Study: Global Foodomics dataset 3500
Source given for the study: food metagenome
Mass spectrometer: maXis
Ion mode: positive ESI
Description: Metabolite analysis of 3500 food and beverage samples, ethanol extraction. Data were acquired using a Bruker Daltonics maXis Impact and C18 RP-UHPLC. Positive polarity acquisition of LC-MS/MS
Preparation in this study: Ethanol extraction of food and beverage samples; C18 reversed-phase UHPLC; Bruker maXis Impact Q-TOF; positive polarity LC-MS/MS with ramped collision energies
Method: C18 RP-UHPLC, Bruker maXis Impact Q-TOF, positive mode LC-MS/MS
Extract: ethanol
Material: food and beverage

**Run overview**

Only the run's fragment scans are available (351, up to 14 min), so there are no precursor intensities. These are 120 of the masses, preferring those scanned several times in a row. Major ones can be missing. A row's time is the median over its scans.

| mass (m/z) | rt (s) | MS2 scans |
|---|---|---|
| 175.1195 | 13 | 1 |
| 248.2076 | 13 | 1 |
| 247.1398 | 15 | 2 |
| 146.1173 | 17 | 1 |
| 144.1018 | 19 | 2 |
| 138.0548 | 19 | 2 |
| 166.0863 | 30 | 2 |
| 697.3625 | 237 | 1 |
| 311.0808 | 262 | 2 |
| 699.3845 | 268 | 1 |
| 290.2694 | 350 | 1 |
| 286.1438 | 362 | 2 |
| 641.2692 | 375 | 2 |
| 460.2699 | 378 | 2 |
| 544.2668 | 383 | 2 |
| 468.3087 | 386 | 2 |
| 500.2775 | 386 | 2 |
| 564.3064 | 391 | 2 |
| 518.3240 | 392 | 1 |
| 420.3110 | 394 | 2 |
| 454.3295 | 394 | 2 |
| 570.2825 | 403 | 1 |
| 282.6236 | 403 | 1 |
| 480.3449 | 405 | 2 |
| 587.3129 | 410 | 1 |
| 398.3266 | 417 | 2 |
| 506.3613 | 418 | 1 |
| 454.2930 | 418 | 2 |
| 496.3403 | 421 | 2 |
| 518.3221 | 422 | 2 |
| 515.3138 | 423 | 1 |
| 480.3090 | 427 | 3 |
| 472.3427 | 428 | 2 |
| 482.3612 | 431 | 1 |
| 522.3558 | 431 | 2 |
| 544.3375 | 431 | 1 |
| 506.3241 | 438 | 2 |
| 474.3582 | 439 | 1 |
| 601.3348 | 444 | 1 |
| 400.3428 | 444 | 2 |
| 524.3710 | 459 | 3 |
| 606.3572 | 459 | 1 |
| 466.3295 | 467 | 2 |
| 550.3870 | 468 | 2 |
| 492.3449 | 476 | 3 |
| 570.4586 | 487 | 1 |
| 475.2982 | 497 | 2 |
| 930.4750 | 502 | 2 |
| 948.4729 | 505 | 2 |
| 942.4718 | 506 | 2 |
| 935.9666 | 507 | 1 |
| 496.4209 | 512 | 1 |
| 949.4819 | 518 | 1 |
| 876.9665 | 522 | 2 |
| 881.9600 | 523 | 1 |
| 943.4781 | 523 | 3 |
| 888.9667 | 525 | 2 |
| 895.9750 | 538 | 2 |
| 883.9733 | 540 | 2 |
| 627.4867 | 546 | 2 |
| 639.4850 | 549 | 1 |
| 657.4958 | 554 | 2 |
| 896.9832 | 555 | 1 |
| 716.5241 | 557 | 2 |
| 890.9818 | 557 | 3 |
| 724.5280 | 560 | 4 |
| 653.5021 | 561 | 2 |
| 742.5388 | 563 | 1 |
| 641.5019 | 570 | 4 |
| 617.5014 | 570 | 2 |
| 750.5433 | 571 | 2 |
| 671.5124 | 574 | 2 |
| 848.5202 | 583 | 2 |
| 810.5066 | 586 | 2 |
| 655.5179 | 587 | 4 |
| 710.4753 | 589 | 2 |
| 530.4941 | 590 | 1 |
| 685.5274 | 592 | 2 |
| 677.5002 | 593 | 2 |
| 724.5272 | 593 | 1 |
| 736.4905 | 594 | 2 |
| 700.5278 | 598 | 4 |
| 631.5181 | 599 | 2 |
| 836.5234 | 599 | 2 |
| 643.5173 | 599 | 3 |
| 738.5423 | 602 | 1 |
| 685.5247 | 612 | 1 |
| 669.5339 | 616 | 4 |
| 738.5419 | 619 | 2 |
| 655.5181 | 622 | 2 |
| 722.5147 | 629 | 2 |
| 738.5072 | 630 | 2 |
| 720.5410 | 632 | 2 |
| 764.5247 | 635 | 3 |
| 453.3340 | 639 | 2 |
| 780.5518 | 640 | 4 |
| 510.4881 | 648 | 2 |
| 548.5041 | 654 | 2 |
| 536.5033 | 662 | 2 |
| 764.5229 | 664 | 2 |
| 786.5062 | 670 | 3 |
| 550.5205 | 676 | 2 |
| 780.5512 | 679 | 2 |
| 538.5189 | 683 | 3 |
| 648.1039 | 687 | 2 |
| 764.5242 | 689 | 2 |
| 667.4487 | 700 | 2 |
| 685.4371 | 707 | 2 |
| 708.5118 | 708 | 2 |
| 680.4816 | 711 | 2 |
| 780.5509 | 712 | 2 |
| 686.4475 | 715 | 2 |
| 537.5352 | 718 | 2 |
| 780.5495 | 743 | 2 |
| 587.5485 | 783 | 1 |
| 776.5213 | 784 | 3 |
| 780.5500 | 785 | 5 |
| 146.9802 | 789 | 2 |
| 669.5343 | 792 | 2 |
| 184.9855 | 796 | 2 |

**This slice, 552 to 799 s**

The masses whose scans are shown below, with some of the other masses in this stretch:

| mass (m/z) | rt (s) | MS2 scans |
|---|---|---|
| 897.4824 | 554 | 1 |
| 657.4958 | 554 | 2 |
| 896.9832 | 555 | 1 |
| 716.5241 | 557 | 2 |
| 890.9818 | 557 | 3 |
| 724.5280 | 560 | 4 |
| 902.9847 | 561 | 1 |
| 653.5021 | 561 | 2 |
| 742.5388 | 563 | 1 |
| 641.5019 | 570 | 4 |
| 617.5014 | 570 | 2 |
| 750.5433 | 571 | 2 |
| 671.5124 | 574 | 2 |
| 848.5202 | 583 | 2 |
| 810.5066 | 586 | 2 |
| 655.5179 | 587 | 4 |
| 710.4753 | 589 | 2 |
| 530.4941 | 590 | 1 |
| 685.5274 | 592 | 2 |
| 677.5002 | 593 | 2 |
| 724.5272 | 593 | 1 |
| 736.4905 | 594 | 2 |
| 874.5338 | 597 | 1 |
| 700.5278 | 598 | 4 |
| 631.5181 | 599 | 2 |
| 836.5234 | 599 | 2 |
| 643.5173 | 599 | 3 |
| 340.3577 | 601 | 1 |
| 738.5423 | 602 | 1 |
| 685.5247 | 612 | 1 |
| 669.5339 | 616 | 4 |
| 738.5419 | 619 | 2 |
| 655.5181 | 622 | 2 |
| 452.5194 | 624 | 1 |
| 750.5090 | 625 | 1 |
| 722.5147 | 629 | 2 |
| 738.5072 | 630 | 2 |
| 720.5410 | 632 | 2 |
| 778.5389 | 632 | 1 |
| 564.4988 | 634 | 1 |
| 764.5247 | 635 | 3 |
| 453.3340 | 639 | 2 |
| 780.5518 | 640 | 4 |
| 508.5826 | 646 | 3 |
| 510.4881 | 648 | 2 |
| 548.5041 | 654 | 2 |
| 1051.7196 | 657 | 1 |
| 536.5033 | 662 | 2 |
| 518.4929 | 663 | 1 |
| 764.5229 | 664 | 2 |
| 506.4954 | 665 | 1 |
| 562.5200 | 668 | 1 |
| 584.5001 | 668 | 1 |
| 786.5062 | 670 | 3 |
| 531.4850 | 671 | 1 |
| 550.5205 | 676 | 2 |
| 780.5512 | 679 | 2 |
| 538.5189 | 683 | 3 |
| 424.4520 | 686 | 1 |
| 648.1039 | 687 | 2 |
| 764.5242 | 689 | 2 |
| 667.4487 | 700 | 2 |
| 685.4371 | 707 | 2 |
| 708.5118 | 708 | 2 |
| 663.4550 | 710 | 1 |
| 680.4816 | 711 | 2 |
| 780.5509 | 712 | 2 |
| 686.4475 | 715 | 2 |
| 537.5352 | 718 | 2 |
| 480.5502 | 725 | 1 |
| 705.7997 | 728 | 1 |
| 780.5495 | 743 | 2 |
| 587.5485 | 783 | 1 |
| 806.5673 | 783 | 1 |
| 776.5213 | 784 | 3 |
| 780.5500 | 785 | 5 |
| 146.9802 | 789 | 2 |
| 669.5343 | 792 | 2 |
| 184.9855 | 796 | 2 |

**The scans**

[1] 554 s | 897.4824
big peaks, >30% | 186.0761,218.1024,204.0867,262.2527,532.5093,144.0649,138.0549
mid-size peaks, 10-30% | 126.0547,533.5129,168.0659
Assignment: Fragments with one fitting formula: 168.0659 C8H10NO3+, 138.0549 C7H8NO2+. No formula scored well. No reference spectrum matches.

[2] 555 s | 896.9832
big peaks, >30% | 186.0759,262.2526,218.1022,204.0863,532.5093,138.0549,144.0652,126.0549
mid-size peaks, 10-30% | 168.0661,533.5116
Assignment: Fragments with one fitting formula: 168.0661 C8H10NO3+, 144.0652 C6H10NO3+, 138.0549 C7H8NO2+, 126.0549 C6H8NO2+. No formula scored well. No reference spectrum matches.

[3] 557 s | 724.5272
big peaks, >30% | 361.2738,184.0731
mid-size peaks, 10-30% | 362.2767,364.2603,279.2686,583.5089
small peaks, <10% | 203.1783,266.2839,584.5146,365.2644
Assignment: Ion formula C41H75NO7P+; adduct and structure open. Likely class: Glycerophospholipids.
Peak formulas, by exact mass:
- 266.2839 = C18H36N+
- 279.2686 = C19H35O+
- 361.2738 = C23H37O3+
- 364.2603 = C18H39NO4P+
- 583.5089 = C39H67O3+

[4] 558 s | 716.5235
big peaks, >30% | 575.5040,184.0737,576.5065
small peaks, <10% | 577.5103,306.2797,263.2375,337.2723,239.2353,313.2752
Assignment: Ion formula C39H75NO8P+; adduct and structure open. Likely class: Glycerophospholipids.
Peak formulas, by exact mass:
- 263.2375 = C18H31O+
- 306.2797 = C20H36NO+
- 313.2752 = C19H37O3+
- 575.5040 = C37H67O4+

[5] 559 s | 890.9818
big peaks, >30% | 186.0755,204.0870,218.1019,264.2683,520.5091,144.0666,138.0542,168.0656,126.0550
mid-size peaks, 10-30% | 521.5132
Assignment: Fragments with one fitting formula: 168.0656 C8H10NO3+, 126.0550 C6H8NO2+. No formula scored well. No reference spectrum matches.

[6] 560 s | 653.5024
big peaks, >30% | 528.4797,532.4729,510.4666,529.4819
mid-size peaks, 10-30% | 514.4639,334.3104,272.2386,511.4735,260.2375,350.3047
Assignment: No formula scored well. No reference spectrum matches.

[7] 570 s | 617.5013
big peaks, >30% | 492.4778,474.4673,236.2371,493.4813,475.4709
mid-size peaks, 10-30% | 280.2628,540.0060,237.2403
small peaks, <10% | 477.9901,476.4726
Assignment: Ion C34H70N2O5P+, likely [M+H]+ of C34H69N2O5P; structure open. Likely class: Sphingolipids.
Peak formulas, by exact mass:
- 236.2371 = C16H30N+
- 280.2628 = C18H34NO+
- 474.4673 = C32H60NO+
- 492.4778 = C32H62NO2+
Ranked candidates for C34H69N2O5P [M+H]+:
- CCCCCCCCCCCC=CC(O)C(COP(=O)(O)CCN)NC(=O)CCCCCCCCCCCCCCC (in silico) (22%)
- none of these (78%)

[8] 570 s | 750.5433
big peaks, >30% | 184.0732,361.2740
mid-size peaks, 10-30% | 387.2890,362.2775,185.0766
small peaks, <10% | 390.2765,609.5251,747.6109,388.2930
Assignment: Ion formula C43H77NO7P+; adduct and structure open. Likely class: Glycerophospholipids.
Peak formulas, by exact mass:
- 361.2740 = C23H37O3+
- 387.2890 = C25H39O3+
- 390.2765 = C20H41NO4P+
- 609.5251 = C41H69O3+

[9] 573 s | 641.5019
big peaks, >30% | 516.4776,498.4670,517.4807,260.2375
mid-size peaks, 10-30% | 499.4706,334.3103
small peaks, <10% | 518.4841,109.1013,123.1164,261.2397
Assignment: Fragments with one fitting formula: 123.1164 C9H15+, 109.1013 C8H13+. No formula scored well. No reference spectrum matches.

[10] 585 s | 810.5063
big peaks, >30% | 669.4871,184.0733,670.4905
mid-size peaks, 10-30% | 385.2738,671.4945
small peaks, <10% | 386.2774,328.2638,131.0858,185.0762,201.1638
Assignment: Ion formula C47H73NO8P+; adduct and structure open. Likely class: Glycerophospholipids.
Peak formulas, by exact mass:
- 131.0858 = C10H11+
- 201.1638 = C15H21+
- 328.2638 = C22H34NO+
- 385.2738 = C25H37O3+

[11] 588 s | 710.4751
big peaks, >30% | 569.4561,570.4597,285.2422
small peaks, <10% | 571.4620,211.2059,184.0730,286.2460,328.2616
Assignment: Ion formula C39H69NO8P+; adduct and structure open.

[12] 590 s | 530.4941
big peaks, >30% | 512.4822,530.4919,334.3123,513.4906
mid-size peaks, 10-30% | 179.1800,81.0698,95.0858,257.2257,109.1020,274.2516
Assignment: Ranked ion formulas (unconfirmed): C35H64NO2+ 0.96. If right, neutral C35H63NO2, [M+H]+. If C35H64NO2+: assigned ions: 512.4822 C35H62NO+, 334.3123 C22H40NO+, 179.1800 C13H23+, 109.1020 C8H13+, 95.0858 C7H11+, 81.0698 C6H9+. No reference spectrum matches.

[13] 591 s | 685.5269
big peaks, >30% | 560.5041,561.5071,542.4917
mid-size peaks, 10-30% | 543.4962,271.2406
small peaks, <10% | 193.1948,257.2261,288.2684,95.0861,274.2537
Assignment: Fragments with one fitting formula: 95.0861 C7H11+. Ranked ion formulas (unconfirmed): C40H69N4O5+ 0.13. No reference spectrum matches.

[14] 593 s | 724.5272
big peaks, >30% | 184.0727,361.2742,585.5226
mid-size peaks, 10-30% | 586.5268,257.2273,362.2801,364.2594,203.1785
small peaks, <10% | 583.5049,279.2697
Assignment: Ion formula C41H75NO7P+; adduct and structure open. Likely class: Glycerophospholipids.
Peak formulas, by exact mass:
- 257.2273 = C19H29+
- 279.2697 = C19H35O+
- 361.2742 = C23H37O3+

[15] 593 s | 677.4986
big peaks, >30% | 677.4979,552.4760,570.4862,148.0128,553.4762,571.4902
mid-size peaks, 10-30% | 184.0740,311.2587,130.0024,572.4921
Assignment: Tentative composition C38H70NaO8+. Another ion of the same compound would help confirm this.
Peak formulas, by exact mass:
- 148.0128 = C6H5NaO3+•
- 311.2587 = C19H35O3+
- 677.4979 = precursor

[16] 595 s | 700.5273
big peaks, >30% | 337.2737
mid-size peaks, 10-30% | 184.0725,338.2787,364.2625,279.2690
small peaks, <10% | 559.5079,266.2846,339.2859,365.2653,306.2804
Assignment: Ion formula C39H75NO7P+; adduct and structure open. Likely class: Glycerophospholipids.
Peak formulas, by exact mass:
- 266.2846 = C18H36N+
- 279.2690 = C19H35O+
- 306.2804 = C20H36NO+
- 337.2737 = C21H37O3+
- 364.2625 = C18H39NO4P+
- 559.5079 = C37H67O3+

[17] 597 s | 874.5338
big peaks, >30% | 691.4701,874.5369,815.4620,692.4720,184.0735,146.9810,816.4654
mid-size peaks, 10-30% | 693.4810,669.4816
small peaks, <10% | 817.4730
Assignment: Lipid PC 42:11 (C50H78NO8P, [M+Na]+); chains and positions are not fixed.
Peak formulas, by exact mass:
- 146.9810 = C2H5NaO4P+
- 815.4620 = C47H69NaO8P+
- 874.5369 = precursor

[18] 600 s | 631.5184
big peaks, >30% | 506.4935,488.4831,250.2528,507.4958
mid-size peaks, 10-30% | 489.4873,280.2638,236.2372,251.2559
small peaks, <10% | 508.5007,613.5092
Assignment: Ranked ion formulas (unconfirmed): C42H67N2O2+ 0.31. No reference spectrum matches.

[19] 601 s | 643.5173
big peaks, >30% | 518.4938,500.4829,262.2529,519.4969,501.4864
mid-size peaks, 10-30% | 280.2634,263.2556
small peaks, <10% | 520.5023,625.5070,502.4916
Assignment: Ion C36H72N2O5P+, likely [M+H]+ of C36H71N2O5P; structure open.
Peak formulas, by exact mass:
- 262.2529 = C18H32N+
- 280.2634 = C18H34NO+
- 500.4829 = C34H62NO+
- 518.4938 = C34H64NO2+
- 625.5070 = C36H70N2O4P+
Ranked candidates for C36H71N2O5P [M+H]+:
- CCCCCCCCCC=CCCC=CC(O)C(COP(=O)(O)CCN)NC(=O)CCCCCCCCCCCCCCC (44%)
- none of these (56%)

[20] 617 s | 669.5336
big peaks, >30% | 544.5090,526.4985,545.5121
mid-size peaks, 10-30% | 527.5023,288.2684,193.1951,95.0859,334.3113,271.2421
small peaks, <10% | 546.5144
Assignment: Fragments with one fitting formula: 95.0859 C7H11+. No formula scored well. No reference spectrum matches.

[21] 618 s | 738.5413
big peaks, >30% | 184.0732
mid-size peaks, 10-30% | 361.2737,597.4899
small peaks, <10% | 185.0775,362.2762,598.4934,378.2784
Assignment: Level 3: PC O-34:5 | C42H76NO7P | [M+H]+.
Peak formulas, by exact mass:
- 361.2737 = C23H37O3+
- 597.4899 = C39H65O4+

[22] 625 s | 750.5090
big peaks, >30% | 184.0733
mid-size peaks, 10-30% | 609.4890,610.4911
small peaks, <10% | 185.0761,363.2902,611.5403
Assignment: Ion formula C42H73NO8P+; adduct and structure open. Likely class: Glycerophospholipids.
Peak formulas, by exact mass:
- 363.2902 = C23H39O3+
- 609.4890 = C40H65O4+
- 611.5403 = C41H71O3+

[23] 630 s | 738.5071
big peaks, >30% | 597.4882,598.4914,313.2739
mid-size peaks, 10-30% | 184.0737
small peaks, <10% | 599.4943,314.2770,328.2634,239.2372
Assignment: Ion formula C41H73NO8P+; adduct and structure open. Likely class: Glycerophospholipids.
Peak formulas, by exact mass:
- 239.2372 = C16H31O+
- 313.2739 = C19H37O3+
- 328.2634 = C22H34NO+
- 597.4882 = C39H65O4+

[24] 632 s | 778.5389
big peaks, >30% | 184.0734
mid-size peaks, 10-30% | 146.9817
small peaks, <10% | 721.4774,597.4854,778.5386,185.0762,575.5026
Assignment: Ion C44H77NO8P+, likely [M+H]+ of C44H76NO8P; structure open. Likely class: Glycerophospholipids.
Peak formulas, by exact mass:
- 575.5026 = C37H67O4+
- 597.4854 = C32H70O7P+
- 778.5386 = precursor

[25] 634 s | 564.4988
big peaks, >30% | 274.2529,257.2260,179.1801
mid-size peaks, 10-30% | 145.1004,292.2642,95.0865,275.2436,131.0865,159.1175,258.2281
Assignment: Ion C35H66NO4+, likely [M+H]+ of C35H65NO4; structure open.
Peak formulas, by exact mass:
- 95.0865 = C7H11+
- 131.0865 = C10H11+
- 145.1004 = C11H13+
- 159.1175 = C12H15+
- 179.1801 = C13H23+
- 257.2260 = C19H29+
- 274.2529 = C19H32N+
- 292.2642 = C19H34NO+

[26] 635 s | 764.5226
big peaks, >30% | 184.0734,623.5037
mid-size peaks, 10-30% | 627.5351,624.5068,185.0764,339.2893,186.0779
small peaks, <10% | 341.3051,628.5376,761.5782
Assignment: Ion formula C43H75NO8P+; adduct and structure open. Likely class: Glycerophospholipids.
Peak formulas, by exact mass:
- 339.2893 = C21H39O3+
- 341.3051 = C21H41O3+
- 623.5037 = C41H67O4+
- 627.5351 = C41H71O4+

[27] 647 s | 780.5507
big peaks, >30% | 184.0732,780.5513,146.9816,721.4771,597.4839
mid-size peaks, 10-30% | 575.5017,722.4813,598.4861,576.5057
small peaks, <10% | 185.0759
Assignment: Ion formula C42H80NNaO8P+; adduct and structure open. Likely class: Glycerophospholipids.
Peak formulas, by exact mass:
- 146.9816 = C2H5NaO4P+
- 575.5017 = C35H68NaO4+
- 721.4771 = C39H71NaO8P+
- 780.5513 = precursor

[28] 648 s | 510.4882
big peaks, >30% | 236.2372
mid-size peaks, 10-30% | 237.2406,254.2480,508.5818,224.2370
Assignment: Probably Cer 32:1;O2, C32H63NO3, as [M+H]+.
Peak formulas, by exact mass:
- 224.2370 = C15H30N+
- 236.2372 = C16H30N+
- 254.2480 = C16H32NO+

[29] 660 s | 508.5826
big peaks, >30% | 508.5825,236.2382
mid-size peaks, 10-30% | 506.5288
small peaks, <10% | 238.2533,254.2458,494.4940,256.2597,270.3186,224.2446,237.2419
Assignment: Ranked ion formulas (unconfirmed): C35H74N+ 0.39. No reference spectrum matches.

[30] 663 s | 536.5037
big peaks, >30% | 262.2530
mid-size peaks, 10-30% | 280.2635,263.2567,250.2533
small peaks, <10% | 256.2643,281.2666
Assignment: Tentatively the lipid Cer 34:2;O2 (C34H65NO3, [M+H]+).
Peak formulas, by exact mass:
- 250.2533 = C17H32N+
- 256.2643 = C16H34NO+
- 262.2530 = C18H32N+
- 280.2635 = C18H34NO+

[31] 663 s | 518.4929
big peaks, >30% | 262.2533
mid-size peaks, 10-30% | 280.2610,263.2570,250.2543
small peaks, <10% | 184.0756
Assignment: Appears at about the same time as scan 30, and together they fit one molecule, C34H65NO3, as [M+H]+ there and [M+H-H2O]+ here. The ion is then C34H64NO2+.
Peak formulas, by exact mass:
- 262.2533 = C18H32N+

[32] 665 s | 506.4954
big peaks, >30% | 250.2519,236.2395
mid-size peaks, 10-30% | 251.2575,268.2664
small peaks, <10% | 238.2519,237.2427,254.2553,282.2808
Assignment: Tentative composition C33H64NO2+. A better scan would help confirm this.

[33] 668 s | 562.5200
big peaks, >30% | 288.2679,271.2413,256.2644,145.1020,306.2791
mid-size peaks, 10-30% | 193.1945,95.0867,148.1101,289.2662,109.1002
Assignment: Ion formula C36H68NO3+; adduct and structure open.
Peak formulas, by exact mass:
- 145.1020 = C11H13+
- 193.1945 = C14H25+
- 256.2644 = C16H34NO+
- 306.2791 = C20H36NO+

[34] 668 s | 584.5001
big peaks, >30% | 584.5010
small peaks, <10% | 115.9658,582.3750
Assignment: Ion formula C36H67NNaO3+; adduct and structure open. Another ion of the same compound would help confirm this.

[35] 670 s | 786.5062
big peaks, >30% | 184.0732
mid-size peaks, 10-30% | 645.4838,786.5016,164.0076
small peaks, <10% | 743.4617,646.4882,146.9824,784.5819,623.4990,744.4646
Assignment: Tentative composition C43H74NNaO8P+. Likely class: Glycerophospholipids.
Peak formulas, by exact mass:
- 146.9824 = C2H5NaO4P+
- 164.0076 = C6H5NaO4+•
- 743.4617 = C41H69NaO8P+
- 786.5016 = precursor

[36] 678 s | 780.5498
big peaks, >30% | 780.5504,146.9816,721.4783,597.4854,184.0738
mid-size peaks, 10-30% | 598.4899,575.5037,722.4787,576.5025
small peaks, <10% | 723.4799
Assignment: Ion C42H80NNaO8P+, likely [M+Na]+ of C42H80NO8P; structure open. Likely class: Glycerophospholipids.
Peak formulas, by exact mass:
- 146.9816 = C2H5NaO4P+
- 721.4783 = C39H71NaO8P+
- 780.5504 = precursor

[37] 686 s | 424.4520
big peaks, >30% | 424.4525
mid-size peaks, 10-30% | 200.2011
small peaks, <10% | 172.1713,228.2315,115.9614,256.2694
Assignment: Tentatively N-hexadecyldodecanamide, CCCCCCCCCCCCCCCCNC(=O)CCCCCCCCCCC or a related isomer (C28H57NO, [M+H]+).
Peak formulas, by exact mass:
- 200.2011 = C12H26NO+
- 424.4525 = precursor
Ranked candidates for C28H57NO [M+H]+:
- N-hexadecyldodecanamide, CCCCCCCCCCCCCCCCNC(=O)CCCCCCCCCCC (38%)
- N-octadecyldecanamide, CCCCCCCCCCCCCCCCCCNC(=O)CCCCCCCCC (19%)
- N-tetradecyltetradecanamide, CCCCCCCCCCCCCCNC(=O)CCCCCCCCCCCCC (18%)
- N-dodecylhexadecanamide, CCCCCCCCCCCCCCCC(=O)NCCCCCCCCCCCC (7%)
- none of these (18%)

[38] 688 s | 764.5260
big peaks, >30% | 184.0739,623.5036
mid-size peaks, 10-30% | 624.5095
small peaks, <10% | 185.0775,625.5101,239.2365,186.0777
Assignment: Ion formula C43H75NO8P+; adduct and structure open. Likely class: Glycerophospholipids.
Peak formulas, by exact mass:
- 239.2365 = C16H31O+
- 623.5036 = C41H67O4+

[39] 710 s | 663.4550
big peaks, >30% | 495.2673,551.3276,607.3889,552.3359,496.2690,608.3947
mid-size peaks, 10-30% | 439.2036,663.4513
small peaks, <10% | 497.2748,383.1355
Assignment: Tris(2,4-di-tert-butylphenyl)phosphate, C42H63O4P, [M+H]+, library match (level 2). SMILES CC(C)(C)c1ccc(OP(=O)(Oc2ccc(C(C)(C)C)cc2C(C)(C)C)Oc2ccc(C(C)(C)C)cc2C(C)(C)C)c(C(C)(C)C)c1.
Peak formulas, by exact mass:
- 439.2036 = C26H32O4P+
- 495.2673 = C30H40O4P+
- 551.3276 = C34H48O4P+
- 552.3359 = C34H49O4P+•
- 663.4513 = precursor

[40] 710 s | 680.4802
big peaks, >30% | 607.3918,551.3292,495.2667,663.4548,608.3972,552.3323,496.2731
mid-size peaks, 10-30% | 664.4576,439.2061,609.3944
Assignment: Appears at about the same time as scan 39, and together they fit one molecule, C42H63O4P, as [M+H]+ there and [M+NH4]+ here. Likely Tris(2,4-di-tert-butylphenyl)phosphate, CC(C)(C)c1ccc(OP(=O)(Oc2ccc(C(C)(C)C)cc2C(C)(C)C)Oc2ccc(C(C)(C)C)cc2C(C)(C)C)c(C(C)(C)C)c1 (C42H63O4P, [M+NH4]+).
Peak formulas, by exact mass:
- 495.2667 = C30H40O4P+
- 496.2731 = C30H41O4P+•
- 551.3292 = C34H48O4P+
- 607.3918 = C38H56O4P+
- 663.4548 = C42H64O4P+
Ranked candidates for C42H63O4P [M+NH4]+:
- Tris(2,4-di-tert-butylphenyl)phosphate, CC(C)(C)c1ccc(OP(=O)(Oc2ccc(C(C)(C)C)cc2C(C)(C)C)Oc2ccc(C(C)(C)C)cc2C(C)(C)C)c(C(C)(C)C)c1 (80%)
- none of these (20%)

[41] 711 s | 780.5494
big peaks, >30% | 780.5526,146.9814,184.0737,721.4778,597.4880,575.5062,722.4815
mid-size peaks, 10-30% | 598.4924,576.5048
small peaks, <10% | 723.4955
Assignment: Tentative composition C42H80NNaO8P+. Likely class: Glycerophospholipids.
Peak formulas, by exact mass:
- 146.9814 = C2H5NaO4P+
- 721.4778 = C39H71NaO8P+
- 723.4955 = C39H73NaO8P+
- 780.5526 = precursor

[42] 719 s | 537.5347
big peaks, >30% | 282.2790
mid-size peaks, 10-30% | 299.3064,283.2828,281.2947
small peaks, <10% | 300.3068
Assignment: Tentatively N-[2-(hexadecanoylamino)ethyl]hexadecanamide, CCCCCCCCCCCCCCCC(=O)NCCNC(=O)CCCCCCCCCCCCCCC or a related isomer (C34H68N2O2, [M+H]+). Likely class: Fatty Acyls.
Peak formulas, by exact mass:
- 281.2947 = C18H37N2+
- 282.2790 = C18H36NO+
- 299.3064 = C18H39N2O+

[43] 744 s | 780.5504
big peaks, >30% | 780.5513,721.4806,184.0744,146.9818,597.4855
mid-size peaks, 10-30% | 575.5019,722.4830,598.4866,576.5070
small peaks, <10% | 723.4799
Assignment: Ion C42H80NNaO8P+, likely [M+Na]+ of C42H80NO8P; structure open. Likely class: Glycerophospholipids.
Peak formulas, by exact mass:
- 146.9818 = C2H5NaO4P+
- 575.5019 = C35H68NaO4+
- 721.4806 = C39H71NaO8P+
- 723.4799 = C38H71NNaO8P+•
- 780.5513 = precursor

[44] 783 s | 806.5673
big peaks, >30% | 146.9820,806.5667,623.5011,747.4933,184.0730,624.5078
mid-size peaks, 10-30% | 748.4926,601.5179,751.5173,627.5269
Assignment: Ion formula C46H81NO8P+; adduct and structure open. Likely class: Glycerophospholipids.
Peak formulas, by exact mass:
- 601.5179 = C39H69O4+
- 623.5011 = C34H72O7P+
- 748.4926 = C42H71NO8P+
- 751.5173 = C42H74NO8P+•

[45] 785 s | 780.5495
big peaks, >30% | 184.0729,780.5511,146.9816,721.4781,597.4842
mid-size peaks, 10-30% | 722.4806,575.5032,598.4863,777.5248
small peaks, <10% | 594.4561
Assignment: Tentative composition C42H80NNaO8P+.
Peak formulas, by exact mass:
- 146.9816 = C2H5NaO4P+
- 721.4781 = C39H71NaO8P+
- 780.5511 = precursor

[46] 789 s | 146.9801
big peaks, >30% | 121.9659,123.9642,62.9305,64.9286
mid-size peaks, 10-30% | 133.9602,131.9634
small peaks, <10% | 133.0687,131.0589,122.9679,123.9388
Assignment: Reads as inorganic or metal-containing ion.

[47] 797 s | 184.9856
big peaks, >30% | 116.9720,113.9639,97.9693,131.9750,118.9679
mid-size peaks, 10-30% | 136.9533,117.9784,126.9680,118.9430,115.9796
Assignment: Reads as inorganic or metal-containing ion. A better scan would help confirm this.

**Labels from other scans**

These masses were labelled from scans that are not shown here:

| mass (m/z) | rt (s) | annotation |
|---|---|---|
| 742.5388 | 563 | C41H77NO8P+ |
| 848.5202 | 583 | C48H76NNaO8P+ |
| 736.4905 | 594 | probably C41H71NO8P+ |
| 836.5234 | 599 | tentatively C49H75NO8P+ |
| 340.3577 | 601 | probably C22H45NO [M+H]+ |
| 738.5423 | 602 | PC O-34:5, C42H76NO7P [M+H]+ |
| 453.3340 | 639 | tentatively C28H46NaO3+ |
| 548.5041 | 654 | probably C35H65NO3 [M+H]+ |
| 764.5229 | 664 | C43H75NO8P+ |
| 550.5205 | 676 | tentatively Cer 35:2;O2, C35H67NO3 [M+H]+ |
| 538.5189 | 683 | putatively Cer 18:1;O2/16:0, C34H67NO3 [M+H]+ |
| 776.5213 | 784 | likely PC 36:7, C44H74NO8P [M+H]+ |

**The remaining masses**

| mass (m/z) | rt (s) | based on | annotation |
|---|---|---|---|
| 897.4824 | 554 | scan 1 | unknown |
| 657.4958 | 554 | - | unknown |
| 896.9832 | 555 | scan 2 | unknown |
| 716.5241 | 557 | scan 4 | C39H75NO8P+ |
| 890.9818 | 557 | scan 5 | unknown |
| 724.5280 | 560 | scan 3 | C41H75NO7P+ |
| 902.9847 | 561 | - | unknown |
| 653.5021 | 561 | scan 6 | unknown |
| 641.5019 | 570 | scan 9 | unknown |
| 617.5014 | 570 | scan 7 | probably C34H69N2O5P [M+H]+ |
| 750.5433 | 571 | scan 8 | C43H77NO7P+ |
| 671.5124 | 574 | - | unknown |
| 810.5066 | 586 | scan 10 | C47H73NO8P+ |
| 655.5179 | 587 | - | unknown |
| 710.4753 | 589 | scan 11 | probably C39H69NO8P+ |
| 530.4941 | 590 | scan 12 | unknown |
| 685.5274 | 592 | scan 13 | unknown |
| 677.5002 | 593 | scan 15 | tentatively C38H70NaO8+ |
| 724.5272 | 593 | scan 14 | C41H75NO7P+ |
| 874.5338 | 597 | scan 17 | PC 42:11, C50H78NO8P [M+Na]+ |
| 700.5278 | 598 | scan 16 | C39H75NO7P+ |
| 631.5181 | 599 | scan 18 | unknown |
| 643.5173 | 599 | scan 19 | probably C36H71N2O5P [M+H]+ |
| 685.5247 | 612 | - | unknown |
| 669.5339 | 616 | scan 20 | unknown |
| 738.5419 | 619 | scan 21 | PC O-34:5, C42H76NO7P [M+H]+ |
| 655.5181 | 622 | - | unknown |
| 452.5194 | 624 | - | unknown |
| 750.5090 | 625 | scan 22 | C42H73NO8P+ |
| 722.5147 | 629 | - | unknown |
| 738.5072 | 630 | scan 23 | C41H73NO8P+ |
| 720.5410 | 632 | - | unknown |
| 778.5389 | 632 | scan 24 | probably C44H76NO8P [M+H]+ |
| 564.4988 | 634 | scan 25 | probably C35H65NO4 [M+H]+ |
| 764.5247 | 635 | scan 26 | C43H75NO8P+ |
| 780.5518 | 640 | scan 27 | C42H80NNaO8P+ |
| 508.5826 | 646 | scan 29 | unknown |
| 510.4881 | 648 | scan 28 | likely Cer 32:1;O2, C32H63NO3 [M+H]+ |
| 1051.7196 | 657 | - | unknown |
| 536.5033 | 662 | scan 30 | tentatively Cer 34:2;O2, C34H65NO3 [M+H]+ |
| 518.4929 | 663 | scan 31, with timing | probably [M+H-H2O]+ of the molecule that gives 536.5033 (tentatively Cer 34:2;O2) |
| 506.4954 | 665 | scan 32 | tentatively C33H64NO2+ |
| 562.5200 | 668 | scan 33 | C36H68NO3+ |
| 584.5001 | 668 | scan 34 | probably C36H67NNaO3+ |
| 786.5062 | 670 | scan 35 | tentatively C43H74NNaO8P+ |
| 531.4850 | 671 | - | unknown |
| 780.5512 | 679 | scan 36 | probably C42H80NO8P [M+Na]+ |
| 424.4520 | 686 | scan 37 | tentatively N-hexadecyldodecanamide or an isomer, C28H57NO [M+H]+ |
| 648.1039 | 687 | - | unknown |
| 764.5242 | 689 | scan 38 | C43H75NO8P+ |
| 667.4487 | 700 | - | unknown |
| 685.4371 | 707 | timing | probably [M+Na]+ of the molecule that gives 663.4550 (putatively Tris(2,4-di-tert-butylphenyl)phosphate), usually a lab contaminant |
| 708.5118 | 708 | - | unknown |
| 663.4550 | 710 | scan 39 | putatively Tris(2,4-di-tert-butylphenyl)phosphate, C42H63O4P [M+H]+, usually a lab contaminant |
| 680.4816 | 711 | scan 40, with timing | probably [M+NH4]+ of the molecule that gives 663.4550 (putatively Tris(2,4-di-tert-butylphenyl)phosphate), usually a lab contaminant |
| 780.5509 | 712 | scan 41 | tentatively C42H80NNaO8P+ |
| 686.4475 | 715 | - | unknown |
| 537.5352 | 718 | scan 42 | tentatively N-[2-(hexadecanoylamino)ethyl]hexadecanamide or an isomer, C34H68N2O2 [M+H]+, usually a lab contaminant |
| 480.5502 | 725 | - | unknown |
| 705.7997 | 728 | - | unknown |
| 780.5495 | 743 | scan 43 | probably C42H80NO8P [M+Na]+ |
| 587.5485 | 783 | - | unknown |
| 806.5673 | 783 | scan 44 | C46H81NO8P+ |
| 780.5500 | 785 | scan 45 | tentatively C42H80NNaO8P+ |
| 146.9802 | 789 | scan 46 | probably an inorganic or metal-containing ion |
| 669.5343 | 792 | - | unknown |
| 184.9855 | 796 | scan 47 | probably an inorganic or metal-containing ion |

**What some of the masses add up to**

- At 662 s, 2 masses probably come from one molecule, tentatively Cer 34:2;O2 (C34H65NO3): 536.5033 [M+H]+ and 518.4929 [M+H-H2O]+.
- At 710 s, 3 masses probably come from one molecule, putatively Tris(2,4-di-tert-butylphenyl)phosphate (C42H63O4P), usually a lab contaminant: 663.4550 [M+H]+, 685.4371 [M+Na]+ and 680.4816 [M+NH4]+.